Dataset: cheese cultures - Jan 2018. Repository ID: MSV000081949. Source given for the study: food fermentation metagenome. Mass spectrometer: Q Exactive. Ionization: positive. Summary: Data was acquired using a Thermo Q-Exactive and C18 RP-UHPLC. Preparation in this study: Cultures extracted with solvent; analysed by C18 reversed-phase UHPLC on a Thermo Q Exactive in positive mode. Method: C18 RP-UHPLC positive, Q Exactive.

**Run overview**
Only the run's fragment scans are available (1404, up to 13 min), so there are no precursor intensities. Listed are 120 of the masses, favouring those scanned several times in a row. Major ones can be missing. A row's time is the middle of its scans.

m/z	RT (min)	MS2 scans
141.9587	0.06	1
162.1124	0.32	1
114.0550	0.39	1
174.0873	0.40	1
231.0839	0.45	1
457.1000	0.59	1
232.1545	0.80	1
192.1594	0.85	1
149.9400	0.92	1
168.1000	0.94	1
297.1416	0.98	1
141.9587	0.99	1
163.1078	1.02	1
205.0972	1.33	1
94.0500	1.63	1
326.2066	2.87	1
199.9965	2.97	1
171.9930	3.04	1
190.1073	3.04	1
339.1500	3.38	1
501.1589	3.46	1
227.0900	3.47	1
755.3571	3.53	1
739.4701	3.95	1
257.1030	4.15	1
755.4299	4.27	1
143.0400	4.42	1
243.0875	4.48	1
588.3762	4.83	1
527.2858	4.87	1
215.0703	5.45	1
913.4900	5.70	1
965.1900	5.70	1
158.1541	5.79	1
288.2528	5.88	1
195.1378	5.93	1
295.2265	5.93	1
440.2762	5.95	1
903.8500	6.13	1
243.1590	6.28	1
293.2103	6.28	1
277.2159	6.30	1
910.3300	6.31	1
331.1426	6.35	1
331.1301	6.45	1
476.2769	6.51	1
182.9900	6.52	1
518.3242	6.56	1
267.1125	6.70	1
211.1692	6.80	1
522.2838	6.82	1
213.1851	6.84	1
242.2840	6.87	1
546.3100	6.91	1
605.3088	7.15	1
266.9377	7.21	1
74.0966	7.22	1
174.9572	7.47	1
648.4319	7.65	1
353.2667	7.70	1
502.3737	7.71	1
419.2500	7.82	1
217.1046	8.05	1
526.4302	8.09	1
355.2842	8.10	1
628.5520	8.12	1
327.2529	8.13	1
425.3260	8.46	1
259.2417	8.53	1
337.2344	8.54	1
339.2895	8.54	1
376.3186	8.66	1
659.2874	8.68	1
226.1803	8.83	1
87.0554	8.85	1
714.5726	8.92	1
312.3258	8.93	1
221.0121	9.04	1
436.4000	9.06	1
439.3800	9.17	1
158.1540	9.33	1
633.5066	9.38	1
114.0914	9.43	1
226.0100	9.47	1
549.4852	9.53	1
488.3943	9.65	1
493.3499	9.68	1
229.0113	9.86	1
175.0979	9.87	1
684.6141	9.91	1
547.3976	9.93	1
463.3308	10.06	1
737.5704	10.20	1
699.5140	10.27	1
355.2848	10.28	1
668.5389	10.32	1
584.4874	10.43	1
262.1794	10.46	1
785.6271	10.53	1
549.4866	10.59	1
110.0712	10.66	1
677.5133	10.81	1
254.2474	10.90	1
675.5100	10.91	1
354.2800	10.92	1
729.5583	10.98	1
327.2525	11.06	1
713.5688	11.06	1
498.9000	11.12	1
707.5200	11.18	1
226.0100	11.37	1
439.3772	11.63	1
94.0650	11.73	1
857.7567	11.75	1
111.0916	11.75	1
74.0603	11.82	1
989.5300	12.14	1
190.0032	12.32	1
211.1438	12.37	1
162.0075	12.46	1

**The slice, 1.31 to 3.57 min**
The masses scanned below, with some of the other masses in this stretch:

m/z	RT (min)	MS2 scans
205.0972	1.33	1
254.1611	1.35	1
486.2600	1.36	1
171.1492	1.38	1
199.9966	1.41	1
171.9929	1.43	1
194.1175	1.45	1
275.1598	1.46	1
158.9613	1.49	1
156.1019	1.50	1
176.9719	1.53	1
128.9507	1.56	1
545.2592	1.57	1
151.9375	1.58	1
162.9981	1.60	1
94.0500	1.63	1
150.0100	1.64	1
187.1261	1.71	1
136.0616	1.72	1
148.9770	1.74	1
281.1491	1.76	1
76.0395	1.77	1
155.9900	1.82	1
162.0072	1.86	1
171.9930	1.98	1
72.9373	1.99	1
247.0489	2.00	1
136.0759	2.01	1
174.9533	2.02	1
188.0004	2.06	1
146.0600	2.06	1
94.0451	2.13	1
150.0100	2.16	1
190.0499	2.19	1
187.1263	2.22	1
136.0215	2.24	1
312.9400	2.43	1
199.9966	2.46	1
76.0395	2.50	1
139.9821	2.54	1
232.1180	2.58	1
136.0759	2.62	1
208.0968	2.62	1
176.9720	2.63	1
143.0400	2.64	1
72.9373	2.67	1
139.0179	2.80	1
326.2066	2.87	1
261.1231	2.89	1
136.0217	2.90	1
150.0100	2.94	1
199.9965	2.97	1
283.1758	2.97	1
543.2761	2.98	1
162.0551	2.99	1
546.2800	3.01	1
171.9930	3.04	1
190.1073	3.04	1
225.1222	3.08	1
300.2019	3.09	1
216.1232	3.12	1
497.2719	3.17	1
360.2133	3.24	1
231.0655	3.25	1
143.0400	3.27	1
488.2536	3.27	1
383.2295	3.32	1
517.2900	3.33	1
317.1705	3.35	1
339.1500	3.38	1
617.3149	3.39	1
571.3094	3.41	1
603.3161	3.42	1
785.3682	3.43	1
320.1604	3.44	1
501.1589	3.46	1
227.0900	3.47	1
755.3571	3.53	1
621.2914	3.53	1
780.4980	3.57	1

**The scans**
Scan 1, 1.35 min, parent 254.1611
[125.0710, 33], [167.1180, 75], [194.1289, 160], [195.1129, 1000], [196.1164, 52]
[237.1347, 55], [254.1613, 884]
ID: Tentatively Verpacamide A, NC(N)=NCCCC1NC(=O)C2CCCN2C1=O or a related isomer (C11H19N5O2, [M+H]+). Class: Carboxylic acids and derivatives.
Peak formulas, by exact mass:
- m/z 167.1180 C9H15N2O+
- m/z 194.1289 C10H16N3O+
- m/z 195.1129 C10H15N2O2+
- m/z 237.1347 C11H17N4O2+
- m/z 254.1613 C11H20N5O2+ (precursor)

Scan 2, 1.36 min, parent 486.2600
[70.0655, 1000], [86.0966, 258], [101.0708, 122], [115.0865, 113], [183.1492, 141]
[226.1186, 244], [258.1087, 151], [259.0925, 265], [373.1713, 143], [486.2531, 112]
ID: Low-mass fragments fit 115.0865 C5H11N2O+, 101.0708 C4H9N2O+, 86.0966 C5H12N+, 70.0655 C4H8N+. Possible markers: 86.0966 (leucine or isoleucine immonium), 70.0655 (proline immonium). Candidate ion formulas, none certain: C26H36N3O6+ 0.44.

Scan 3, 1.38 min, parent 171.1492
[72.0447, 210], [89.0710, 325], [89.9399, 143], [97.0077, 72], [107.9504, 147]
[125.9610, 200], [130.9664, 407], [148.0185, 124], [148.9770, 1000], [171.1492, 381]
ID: Ion formula probably C9H19N2O+. Some main peaks are unassigned, so the spectrum may be mixed.

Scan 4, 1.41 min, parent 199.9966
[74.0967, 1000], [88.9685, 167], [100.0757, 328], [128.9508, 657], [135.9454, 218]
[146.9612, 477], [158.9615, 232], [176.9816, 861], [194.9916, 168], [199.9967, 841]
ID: Reads as inorganic or metal-containing ion.

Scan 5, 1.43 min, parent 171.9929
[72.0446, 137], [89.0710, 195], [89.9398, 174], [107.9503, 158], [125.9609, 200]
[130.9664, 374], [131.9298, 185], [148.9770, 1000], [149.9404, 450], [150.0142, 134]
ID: Reads as inorganic or metal-containing ion.

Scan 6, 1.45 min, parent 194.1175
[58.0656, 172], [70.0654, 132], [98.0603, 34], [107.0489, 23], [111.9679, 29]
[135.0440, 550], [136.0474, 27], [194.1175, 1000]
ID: Ion C11H16NO2+, likely [M]+ of C11H16NO2; structure open.
Peak formulas, by exact mass:
- m/z 58.0656 C3H8N+
- m/z 70.0654 C4H8N+
- m/z 98.0603 C5H8NO+
- m/z 107.0489 C7H7O+
- m/z 135.0440 C8H7O2+
- m/z 194.1175 C11H16NO2+ (precursor)
Possible structures for C11H16NO2 [M]+ (probability):
- (4-carboxyphenyl)methyl-trimethylazanium, C[N+](C)(C)Cc1ccc(C(=O)O)cc1, p=57%
- (3-carboxyphenyl)methyl-trimethylazanium, C[N+](C)(C)Cc1cccc(C(=O)O)c1, p=6%
- other, p=37%

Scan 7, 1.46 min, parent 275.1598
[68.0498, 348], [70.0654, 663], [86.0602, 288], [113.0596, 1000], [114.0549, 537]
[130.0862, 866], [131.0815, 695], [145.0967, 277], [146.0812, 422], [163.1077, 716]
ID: Ion C12H23N2O5+, likely [M+H]+ of C12H22N2O5; structure open.
Peak formulas, by exact mass:
- m/z 68.0498 C4H6N+
- m/z 70.0654 C4H8N+
- m/z 86.0602 C4H8NO+
- m/z 113.0596 C6H9O2+
- m/z 114.0549 C5H8NO2+
- m/z 130.0862 C6H12NO2+
- m/z 131.0815 C5H11N2O2+
- m/z 145.0967 C6H13N2O2+
- m/z 146.0812 C6H12NO3+
- m/z 163.1077 C6H15N2O3+
Possible structures for C12H22N2O5 [M+H]+ (probability):
- COC(=O)C(N)CCCN(O)C(=O)C=C(C)CCO (in silico), p=19%
- other, p=81%

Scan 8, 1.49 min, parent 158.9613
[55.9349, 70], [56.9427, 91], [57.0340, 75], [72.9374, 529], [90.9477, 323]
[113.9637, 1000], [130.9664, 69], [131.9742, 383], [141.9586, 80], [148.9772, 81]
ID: Reads as inorganic or metal-containing ion.

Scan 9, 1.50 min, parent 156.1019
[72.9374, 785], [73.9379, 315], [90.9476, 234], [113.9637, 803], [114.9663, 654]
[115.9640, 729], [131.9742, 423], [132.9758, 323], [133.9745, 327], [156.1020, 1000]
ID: Unknown.

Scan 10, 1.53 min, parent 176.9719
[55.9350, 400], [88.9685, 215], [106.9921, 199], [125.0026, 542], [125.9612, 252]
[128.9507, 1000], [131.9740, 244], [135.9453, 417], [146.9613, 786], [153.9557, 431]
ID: Reads as inorganic or metal-containing ion.

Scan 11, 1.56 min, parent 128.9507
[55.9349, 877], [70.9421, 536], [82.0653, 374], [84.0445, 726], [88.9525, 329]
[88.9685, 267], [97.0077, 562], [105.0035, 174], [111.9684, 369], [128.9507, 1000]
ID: Reads as inorganic or metal-containing ion.

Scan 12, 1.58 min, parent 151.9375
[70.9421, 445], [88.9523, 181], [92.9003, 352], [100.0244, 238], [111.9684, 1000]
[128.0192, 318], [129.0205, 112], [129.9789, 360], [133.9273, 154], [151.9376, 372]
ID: Reads as inorganic or metal-containing ion.

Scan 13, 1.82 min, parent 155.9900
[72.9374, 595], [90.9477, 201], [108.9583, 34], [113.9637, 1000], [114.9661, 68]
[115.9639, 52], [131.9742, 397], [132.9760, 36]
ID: Reads as inorganic or metal-containing ion.

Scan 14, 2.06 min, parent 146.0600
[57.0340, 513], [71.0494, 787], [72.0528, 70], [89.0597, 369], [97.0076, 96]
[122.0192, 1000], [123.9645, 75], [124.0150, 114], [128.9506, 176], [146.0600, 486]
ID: Ion formula probably C9H8NO+.

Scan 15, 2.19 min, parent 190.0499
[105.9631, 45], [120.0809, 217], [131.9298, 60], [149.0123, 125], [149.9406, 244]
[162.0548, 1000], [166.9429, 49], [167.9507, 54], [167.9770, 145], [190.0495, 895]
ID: Ion C10H8NO3+, likely [M+H]+ of C10H7NO3; structure open.
Peak formulas, by exact mass:
- m/z 162.0548 C9H8NO2+
- m/z 190.0495 C10H8NO3+ (precursor)
Possible structures for C10H7NO3 [M+H]+ (probability):
- Kynurenic acid, O=C(O)c1cc(=O)c2ccccc2[nH]1, p=39%
- (8-hydroxyquinolin-2-yl) formate, O=COc1ccc2cccc(O)c2n1, p=8%
- 4-acetyl-1,3-benzoxazole-2-carbaldehyde, CC(=O)c1cccc2oc(C=O)nc12, p=7%
- other, p=46%

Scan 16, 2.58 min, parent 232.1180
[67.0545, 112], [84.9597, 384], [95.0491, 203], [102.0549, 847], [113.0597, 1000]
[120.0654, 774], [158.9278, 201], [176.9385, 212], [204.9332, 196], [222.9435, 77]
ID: Ion C10H18NO5+, likely [M+H]+ of C10H17NO5; structure open.
Peak formulas, by exact mass:
- m/z 67.0545 C5H7+
- m/z 95.0491 C6H7O+
- m/z 102.0549 C4H8NO2+
- m/z 113.0597 C6H9O2+
- m/z 120.0654 C4H10NO3+
Possible structures for C10H17NO5 [M+H]+ (probability):
- CC(=CC(=O)N(O)CCCC(=O)O)CCO (in silico), p=21%
- other, p=79%

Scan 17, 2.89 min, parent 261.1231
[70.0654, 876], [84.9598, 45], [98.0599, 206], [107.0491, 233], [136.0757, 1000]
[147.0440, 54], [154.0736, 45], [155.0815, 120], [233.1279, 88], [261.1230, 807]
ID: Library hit: cyclo(tyrosyl-prolyl); C14H16N2O3; [M+H]+; O=C1C(Cc2ccc(O)cc2)N=C(O)C2CCCN12.
Peak formulas, by exact mass:
- m/z 70.0654 C4H8N+ pyrrolinium (proline/pyrrolidine immonium)
- m/z 98.0599 C5H8NO+
- m/z 107.0491 C7H7O+ hydroxybenzyl
- m/z 136.0757 C8H10NO+ tyrosine immonium
- m/z 147.0440 C9H7O2+
- m/z 155.0815 C7H11N2O2+
- m/z 233.1279 C13H17N2O2+
- m/z 261.1230 C14H17N2O3+ (precursor)

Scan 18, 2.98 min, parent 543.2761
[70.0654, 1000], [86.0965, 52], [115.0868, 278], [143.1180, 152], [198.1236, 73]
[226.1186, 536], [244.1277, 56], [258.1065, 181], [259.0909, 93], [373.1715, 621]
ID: Ion C23H39N6O9+, likely [M+H]+ of C23H38N6O9; structure open.
Peak formulas, by exact mass:
- m/z 70.0654 C4H8N+
- m/z 86.0965 C5H12N+
- m/z 115.0868 C5H11N2O+
- m/z 143.1180 C7H15N2O+
- m/z 198.1236 C9H16N3O2+
- m/z 226.1186 C10H16N3O3+
- m/z 373.1715 C15H25N4O7+
Possible structures for C23H38N6O9 [M+H]+ (probability):
- CCC(C)C(NC(=O)CN)C(=O)N1CCCC1C(=O)NC(CCC(N)=O)C(=O)NC(CCC(=O)O)C(=O)O (in silico), p=10%
- CC(C)CC(NC(=O)CN)C(=O)N1CCCC1C(=O)NC(CCC(N)=O)C(=O)NC(CCC(=O)O)C(=O)O (in silico), p=7%
- other, p=83%

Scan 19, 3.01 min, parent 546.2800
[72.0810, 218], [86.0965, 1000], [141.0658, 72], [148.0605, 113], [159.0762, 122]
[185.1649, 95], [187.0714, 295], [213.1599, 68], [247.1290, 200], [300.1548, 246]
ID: Ion C23H40N5O10+, likely [M+H]+ of C23H39N5O10; structure open.
Peak formulas, by exact mass:
- m/z 72.0810 C4H10N+
- m/z 86.0965 C5H12N+
- m/z 141.0658 C6H9N2O2+
- m/z 148.0605 C5H10NO4+
- m/z 159.0762 C6H11N2O3+
- m/z 185.1649 C10H21N2O+
- m/z 187.0714 C7H11N2O4+
- m/z 213.1599 C11H21N2O2+
- m/z 247.1290 C10H19N2O5+
- m/z 300.1548 C13H22N3O5+
Possible structures for C23H39N5O10 [M+H]+ (probability):
- CCC(C)C(NC(=O)C(CCC(=O)O)NC(=O)CN)C(=O)NC(C(=O)NC(CCC(=O)O)C(=O)O)C(C)C (in silico), p=13%
- other, p=87%

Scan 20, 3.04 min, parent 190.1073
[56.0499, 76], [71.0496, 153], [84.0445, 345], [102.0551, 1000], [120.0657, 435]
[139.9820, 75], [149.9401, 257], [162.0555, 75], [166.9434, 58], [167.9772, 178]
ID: Ion formula probably C8H16NO4+. The call may need more than this one scan.
Peak formulas, by exact mass:
- m/z 56.0499 C3H6N+
- m/z 71.0496 C4H7O+
- m/z 84.0445 C4H6NO+
- m/z 102.0551 C4H8NO2+
- m/z 120.0657 C4H10NO3+

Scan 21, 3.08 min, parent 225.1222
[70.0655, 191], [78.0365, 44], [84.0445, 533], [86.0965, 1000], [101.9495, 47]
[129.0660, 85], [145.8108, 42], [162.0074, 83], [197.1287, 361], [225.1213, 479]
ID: Composition C11H17N2O3+; not identified further.
Peak formulas, by exact mass:
- m/z 70.0655 C4H8N+
- m/z 84.0445 C4H6NO+
- m/z 86.0965 C5H12N+
- m/z 129.0660 C5H9N2O2+
- m/z 197.1287 C10H17N2O2+
- m/z 225.1213 C11H17N2O3+ (precursor)
Possible structures (probability):
- Pyroglutamylleucine, CC(C)CC(NC(=O)C1CCC(=O)N1)C(=O)O as [M+H-H2O]+, p=14%
- CC(C)CC1NC(=O)C(CCC(=O)O)NC1=O as [M+H-H2O]+, p=13%
- CC(C)CC1NC(=O)C2CC(=O)CN2C1=O as [M+H]+ (in silico), p=3%
- other, p=70%

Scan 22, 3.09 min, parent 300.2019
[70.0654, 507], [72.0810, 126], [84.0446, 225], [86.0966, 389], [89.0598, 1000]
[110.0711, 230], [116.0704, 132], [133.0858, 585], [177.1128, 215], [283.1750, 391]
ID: Composition C12H30NO7+; not identified further.
Peak formulas, by exact mass:
- m/z 89.0598 C4H9O2+
- m/z 133.0858 C6H13O3+
- m/z 283.1750 C12H27O7+

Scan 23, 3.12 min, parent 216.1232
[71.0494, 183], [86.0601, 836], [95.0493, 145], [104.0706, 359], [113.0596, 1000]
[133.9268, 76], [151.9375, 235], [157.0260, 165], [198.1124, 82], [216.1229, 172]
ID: Ion C10H18NO4+, likely [M+H]+ of C10H17NO4; structure open.
Peak formulas, by exact mass:
- m/z 71.0494 C4H7O+
- m/z 86.0601 C4H8NO+
- m/z 95.0493 C6H7O+
- m/z 104.0706 C4H10NO2+
- m/z 113.0596 C6H9O2+
- m/z 198.1124 C10H16NO3+
- m/z 216.1229 C10H18NO4+ (precursor)
Possible structures for C10H17NO4 [M+H]+ (probability):
- Fuscoatramide, CC(=CC(=O)NCCCC(=O)O)CCO, p=22%
- CC(=O)CCCC(=O)NCCCC(=O)O (in silico), p=5%
- other, p=73%

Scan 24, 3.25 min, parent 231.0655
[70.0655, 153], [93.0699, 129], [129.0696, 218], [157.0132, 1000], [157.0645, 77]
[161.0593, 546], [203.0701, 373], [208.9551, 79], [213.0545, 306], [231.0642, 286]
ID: Mass differences fit H2O to 213.0545, CO to 203.0701. Low-mass fragments fit 129.0696 C10H9+, 93.0699 C7H9+, 70.0655 C4H8N+. Possible markers: 70.0655 (proline immonium).

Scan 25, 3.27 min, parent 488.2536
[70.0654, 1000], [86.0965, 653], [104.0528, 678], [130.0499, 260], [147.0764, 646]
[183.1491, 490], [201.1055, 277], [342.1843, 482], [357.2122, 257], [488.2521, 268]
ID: Ion C21H38N5O6S+, likely [M+H]+ of C21H37N5O6S; structure open.
Peak formulas, by exact mass:
- m/z 70.0654 C4H8N+
- m/z 86.0965 C5H12N+
- m/z 104.0528 C4H10NS+
- m/z 130.0499 C5H8NO3+
- m/z 147.0764 C5H11N2O3+
- m/z 183.1491 C10H19N2O+
- m/z 201.1055 C9H17N2OS+
- m/z 342.1843 C16H28N3O3S+
- m/z 488.2521 C21H38N5O6S+ (precursor)
Possible structures for C21H37N5O6S [M+H]+ (probability):
- CCC(C)C(NC(=O)C1CCCN1C(=O)C(N)CCSC)C(=O)NC(CCC(N)=O)C(=O)O (in silico), p=9%
- CSCCC(N)C(=O)N1CCCC1C(=O)NC(CC(C)C)C(=O)NC(CCC(N)=O)C(=O)O (in silico), p=3%
- other, p=88%

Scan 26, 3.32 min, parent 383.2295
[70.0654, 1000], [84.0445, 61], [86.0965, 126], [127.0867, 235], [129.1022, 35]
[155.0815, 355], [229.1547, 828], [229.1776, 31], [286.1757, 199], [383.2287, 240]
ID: Ion C18H31N4O5+, likely [M+H]+ of C18H30N4O5; structure open.
Peak formulas, by exact mass:
- m/z 70.0654 C4H8N+
- m/z 84.0445 C4H6NO+
- m/z 86.0965 C5H12N+
- m/z 127.0867 C6H11N2O+
- m/z 155.0815 C7H11N2O2+
- m/z 229.1547 C11H21N2O3+
- m/z 286.1757 C13H24N3O4+
- m/z 383.2287 C18H31N4O5+ (precursor)
Possible structures for C18H30N4O5 [M+H]+ (probability):
- CCC(C)C(NC(=O)C1CCCN1C(=O)CNC(=O)C1CCCN1)C(=O)O (in silico), p=13%
- CC(C)CC(NC(=O)C1CCCN1C(=O)CNC(=O)C1CCCN1)C(=O)O (in silico), p=5%
- other, p=82%

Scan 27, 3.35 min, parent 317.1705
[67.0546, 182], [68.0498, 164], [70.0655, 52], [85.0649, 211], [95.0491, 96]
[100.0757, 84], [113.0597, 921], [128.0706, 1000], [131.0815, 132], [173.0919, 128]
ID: Ion C14H25N2O6+, likely [M+H]+ of C14H24N2O6; structure open.
Peak formulas, by exact mass:
- m/z 67.0546 C5H7+
- m/z 68.0498 C4H6N+
- m/z 70.0655 C4H8N+
- m/z 85.0649 C5H9O+
- m/z 95.0491 C6H7O+
- m/z 100.0757 C5H10NO+
- m/z 113.0597 C6H9O2+
- m/z 128.0706 C6H10NO2+
- m/z 131.0815 C5H11N2O2+
- m/z 173.0919 C7H13N2O3+
Possible structures for C14H24N2O6 [M+H]+ (probability):
- COC(=O)C(CCCN(O)C(=O)C=C(C)CCO)NC(C)=O (in silico), p=17%
- CON(CCCC(NC(C)=O)C(=O)O)C(=O)C=C(C)CCO (in silico), p=3%
- other, p=80%

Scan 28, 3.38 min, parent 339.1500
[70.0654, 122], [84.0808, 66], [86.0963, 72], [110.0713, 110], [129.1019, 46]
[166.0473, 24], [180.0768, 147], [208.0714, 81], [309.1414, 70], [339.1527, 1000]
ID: Low-mass fragments fit 110.0713 C5H8N3+, 86.0963 C5H12N+, 84.0808 C5H10N+, 70.0654 C4H8N+. Possible markers: 110.0713 (histidine immonium), 86.0963 (leucine or isoleucine immonium), 84.0808 (lysine or pipecolate immonium).

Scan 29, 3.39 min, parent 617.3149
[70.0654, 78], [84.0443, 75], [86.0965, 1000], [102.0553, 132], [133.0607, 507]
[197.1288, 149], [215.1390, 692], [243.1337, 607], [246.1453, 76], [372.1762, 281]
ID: Ion formula probably C26H45N6O11+.
Peak formulas, by exact mass:
- m/z 70.0654 C4H8N+
- m/z 84.0443 C4H6NO+
- m/z 86.0965 C5H12N+
- m/z 102.0553 C4H8NO2+
- m/z 133.0607 C4H9N2O3+
- m/z 197.1288 C10H17N2O2+
- m/z 215.1390 C10H19N2O3+
- m/z 243.1337 C11H19N2O4+
- m/z 246.1453 C10H20N3O4+
- m/z 372.1762 C16H26N3O7+

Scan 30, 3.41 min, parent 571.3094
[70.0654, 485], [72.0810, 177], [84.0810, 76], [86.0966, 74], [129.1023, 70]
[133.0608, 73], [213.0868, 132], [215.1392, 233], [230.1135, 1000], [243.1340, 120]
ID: Low-mass fragments fit 129.1023 C6H13N2O+, 86.0966 C5H12N+, 84.0810 C5H10N+, 72.0810 C4H10N+, 70.0654 C4H8N+. Possible markers: 70.0654 (proline immonium). Candidate ion formulas, none certain: C25H43N6O9+ 0.13.

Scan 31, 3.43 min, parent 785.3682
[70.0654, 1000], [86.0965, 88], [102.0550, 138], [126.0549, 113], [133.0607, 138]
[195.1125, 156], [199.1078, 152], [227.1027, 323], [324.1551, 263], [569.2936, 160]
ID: Ion C33H53N8O14+, likely [M+H]+ of C33H52N8O14; structure open.
Peak formulas, by exact mass:
- m/z 70.0654 C4H8N+
- m/z 86.0965 C5H12N+
- m/z 102.0550 C4H8NO2+
- m/z 126.0549 C6H8NO2+
- m/z 133.0607 C4H9N2O3+
- m/z 195.1125 C10H15N2O2+
- m/z 199.1078 C9H15N2O3+
- m/z 227.1027 C10H15N2O4+
- m/z 324.1551 C15H22N3O5+
Possible structures for C33H52N8O14 [M+H]+ (probability):
- CC(C)CC(NC(=O)C(CCC(=O)O)NC(=O)C1CCCN1C(=O)C1CCCN1C(=O)C(CO)NC(=O)C(N)CCC(=O)O)C(=O)NC(CC(N)=O)C(=O)O (in silico), p=10%
- CCC(C)C(NC(=O)C(CCC(=O)O)NC(=O)C1CCCN1C(=O)C1CCCN1C(=O)C(CO)NC(=O)C(N)CCC(=O)O)C(=O)NC(CC(N)=O)C(=O)O (in silico), p=4%
- other, p=86%

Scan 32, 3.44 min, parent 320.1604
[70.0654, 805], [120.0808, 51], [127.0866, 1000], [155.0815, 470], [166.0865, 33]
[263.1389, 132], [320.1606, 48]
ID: Composition C16H22N3O4+; not identified further.
Peak formulas, by exact mass:
- m/z 70.0654 C4H8N+
- m/z 120.0808 C8H10N+
- m/z 127.0866 C6H11N2O+
- m/z 155.0815 C7H11N2O2+
- m/z 263.1389 C14H19N2O3+
- m/z 320.1606 C16H22N3O4+ (precursor)

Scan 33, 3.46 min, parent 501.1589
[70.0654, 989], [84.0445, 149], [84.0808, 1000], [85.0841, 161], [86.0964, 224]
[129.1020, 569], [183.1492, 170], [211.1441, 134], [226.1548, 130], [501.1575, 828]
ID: Low-mass fragments fit 129.1020 C6H13N2O+, 86.0964 C5H12N+, 84.0808 C5H10N+, 84.0445 C4H6NO+, 70.0654 C4H8N+. Possible markers: 86.0964 (leucine or isoleucine immonium), 84.0808 (lysine or pipecolate immonium), 70.0654 (proline immonium).

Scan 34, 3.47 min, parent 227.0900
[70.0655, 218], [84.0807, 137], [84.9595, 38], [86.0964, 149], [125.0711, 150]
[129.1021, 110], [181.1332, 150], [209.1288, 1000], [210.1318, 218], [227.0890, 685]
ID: Low-mass fragments fit 125.0711 C6H9N2O+, 84.0807 C5H10N+, 70.0655 C4H8N+. Possible markers: 70.0655 (proline immonium).

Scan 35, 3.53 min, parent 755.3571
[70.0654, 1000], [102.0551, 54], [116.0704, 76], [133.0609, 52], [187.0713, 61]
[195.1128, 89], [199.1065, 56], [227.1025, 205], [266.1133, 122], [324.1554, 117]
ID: Ion C32H51N8O13+, likely [M+H]+ of C32H50N8O13; structure open. Class: Polypeptides.
Peak formulas, by exact mass:
- m/z 70.0654 C4H8N+
- m/z 102.0551 C4H8NO2+
- m/z 116.0704 C5H10NO2+
- m/z 133.0609 C4H9N2O3+
- m/z 187.0713 C7H11N2O4+
- m/z 195.1128 C10H15N2O2+
- m/z 227.1025 C10H15N2O4+
- m/z 266.1133 C12H16N3O4+

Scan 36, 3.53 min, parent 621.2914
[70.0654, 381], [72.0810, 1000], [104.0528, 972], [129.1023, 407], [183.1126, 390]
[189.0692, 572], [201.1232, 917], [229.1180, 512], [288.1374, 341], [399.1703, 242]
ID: Ion C25H45N6O10S+, likely [M+H]+ of C25H44N6O10S; structure open.
Peak formulas, by exact mass:
- m/z 70.0654 C4H8N+
- m/z 72.0810 C4H10N+
- m/z 104.0528 C4H10NS+
- m/z 129.1023 C6H13N2O+
- m/z 183.1126 C9H15N2O2+
- m/z 201.1232 C9H17N2O3+
- m/z 229.1180 C10H17N2O4+
- m/z 399.1703 C17H27N4O5S+

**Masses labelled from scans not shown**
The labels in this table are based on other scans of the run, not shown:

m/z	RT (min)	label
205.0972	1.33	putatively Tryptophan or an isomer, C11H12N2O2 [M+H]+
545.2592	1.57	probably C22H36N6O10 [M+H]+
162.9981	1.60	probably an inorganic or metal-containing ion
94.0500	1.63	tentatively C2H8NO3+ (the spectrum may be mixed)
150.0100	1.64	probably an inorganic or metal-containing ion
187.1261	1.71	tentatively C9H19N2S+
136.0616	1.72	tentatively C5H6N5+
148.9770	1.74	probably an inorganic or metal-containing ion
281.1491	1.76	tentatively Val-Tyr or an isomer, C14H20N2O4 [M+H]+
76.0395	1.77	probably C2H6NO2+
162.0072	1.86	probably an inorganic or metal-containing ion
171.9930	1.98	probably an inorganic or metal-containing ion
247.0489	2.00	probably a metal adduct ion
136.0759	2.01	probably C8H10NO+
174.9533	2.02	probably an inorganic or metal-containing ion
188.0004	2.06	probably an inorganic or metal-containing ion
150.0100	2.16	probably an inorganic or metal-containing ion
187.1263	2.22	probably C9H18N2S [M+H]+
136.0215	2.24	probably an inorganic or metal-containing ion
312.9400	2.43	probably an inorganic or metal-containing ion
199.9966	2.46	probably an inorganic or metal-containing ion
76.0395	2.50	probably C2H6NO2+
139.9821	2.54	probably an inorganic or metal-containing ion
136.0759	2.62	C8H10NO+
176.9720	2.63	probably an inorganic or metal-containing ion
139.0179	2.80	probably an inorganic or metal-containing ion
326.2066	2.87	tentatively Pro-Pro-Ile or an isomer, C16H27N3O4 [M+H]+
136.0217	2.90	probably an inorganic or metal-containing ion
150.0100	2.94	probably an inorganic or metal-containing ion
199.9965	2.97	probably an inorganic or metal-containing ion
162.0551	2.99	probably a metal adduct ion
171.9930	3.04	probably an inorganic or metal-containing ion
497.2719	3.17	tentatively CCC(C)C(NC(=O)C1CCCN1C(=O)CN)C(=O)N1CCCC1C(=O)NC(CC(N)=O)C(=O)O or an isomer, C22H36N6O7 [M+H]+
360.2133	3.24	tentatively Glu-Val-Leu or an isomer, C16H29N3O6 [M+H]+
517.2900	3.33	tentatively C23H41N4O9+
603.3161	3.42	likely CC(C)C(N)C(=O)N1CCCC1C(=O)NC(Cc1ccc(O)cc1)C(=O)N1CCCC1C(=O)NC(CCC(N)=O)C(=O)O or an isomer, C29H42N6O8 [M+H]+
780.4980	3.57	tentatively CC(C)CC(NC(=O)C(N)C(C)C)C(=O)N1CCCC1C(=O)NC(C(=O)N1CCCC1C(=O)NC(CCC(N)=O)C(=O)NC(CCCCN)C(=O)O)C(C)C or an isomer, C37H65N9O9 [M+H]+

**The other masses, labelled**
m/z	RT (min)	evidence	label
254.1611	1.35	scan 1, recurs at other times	tentatively Verpacamide A or an isomer, C11H19N5O2 [M+H]+ (perhaps background, or a peak's tail)
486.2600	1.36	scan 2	no label
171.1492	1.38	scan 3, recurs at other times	tentatively C9H19N2O+ (the spectrum may be mixed) (perhaps background, or a peak's tail)
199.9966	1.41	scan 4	probably an inorganic or metal-containing ion
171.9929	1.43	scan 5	probably an inorganic or metal-containing ion
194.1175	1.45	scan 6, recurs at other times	probably C11H16NO2 [M]+ (perhaps background, or a peak's tail)
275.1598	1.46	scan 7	probably C12H22N2O5 [M+H]+
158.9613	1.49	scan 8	probably an inorganic or metal-containing ion
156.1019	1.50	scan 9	no label
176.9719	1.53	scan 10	probably an inorganic or metal-containing ion
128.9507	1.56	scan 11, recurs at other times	probably an inorganic or metal-containing ion (perhaps background, or a peak's tail)
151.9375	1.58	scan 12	probably an inorganic or metal-containing ion
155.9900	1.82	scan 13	probably an inorganic or metal-containing ion
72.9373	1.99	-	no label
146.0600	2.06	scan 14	tentatively C9H8NO+
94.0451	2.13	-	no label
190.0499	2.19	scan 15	probably C10H7NO3 [M+H]+
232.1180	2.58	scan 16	probably C10H17NO5 [M+H]+
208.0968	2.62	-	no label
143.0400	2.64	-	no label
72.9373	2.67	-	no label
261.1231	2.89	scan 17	putatively cyclo(tyrosyl-prolyl), C14H16N2O3 [M+H]+
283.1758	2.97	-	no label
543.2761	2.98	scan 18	probably C23H38N6O9 [M+H]+
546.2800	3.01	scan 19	probably C23H39N5O10 [M+H]+
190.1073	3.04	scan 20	tentatively C8H16NO4+
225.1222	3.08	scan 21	C11H17N2O3+
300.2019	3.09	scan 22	C12H30NO7+
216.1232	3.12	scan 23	probably C10H17NO4 [M+H]+
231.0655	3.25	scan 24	no label
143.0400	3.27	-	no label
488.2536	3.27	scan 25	probably C21H37N5O6S [M+H]+
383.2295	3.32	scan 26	probably C18H30N4O5 [M+H]+
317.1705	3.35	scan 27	probably C14H24N2O6 [M+H]+
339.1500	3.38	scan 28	no label
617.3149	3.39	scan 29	tentatively C26H45N6O11+
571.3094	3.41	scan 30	no label
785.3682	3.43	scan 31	probably C33H52N8O14 [M+H]+
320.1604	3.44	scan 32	C16H22N3O4+
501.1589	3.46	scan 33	no label
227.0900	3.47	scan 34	no label
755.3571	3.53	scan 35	probably C32H50N8O13 [M+H]+
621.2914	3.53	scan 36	probably C25H44N6O10S [M+H]+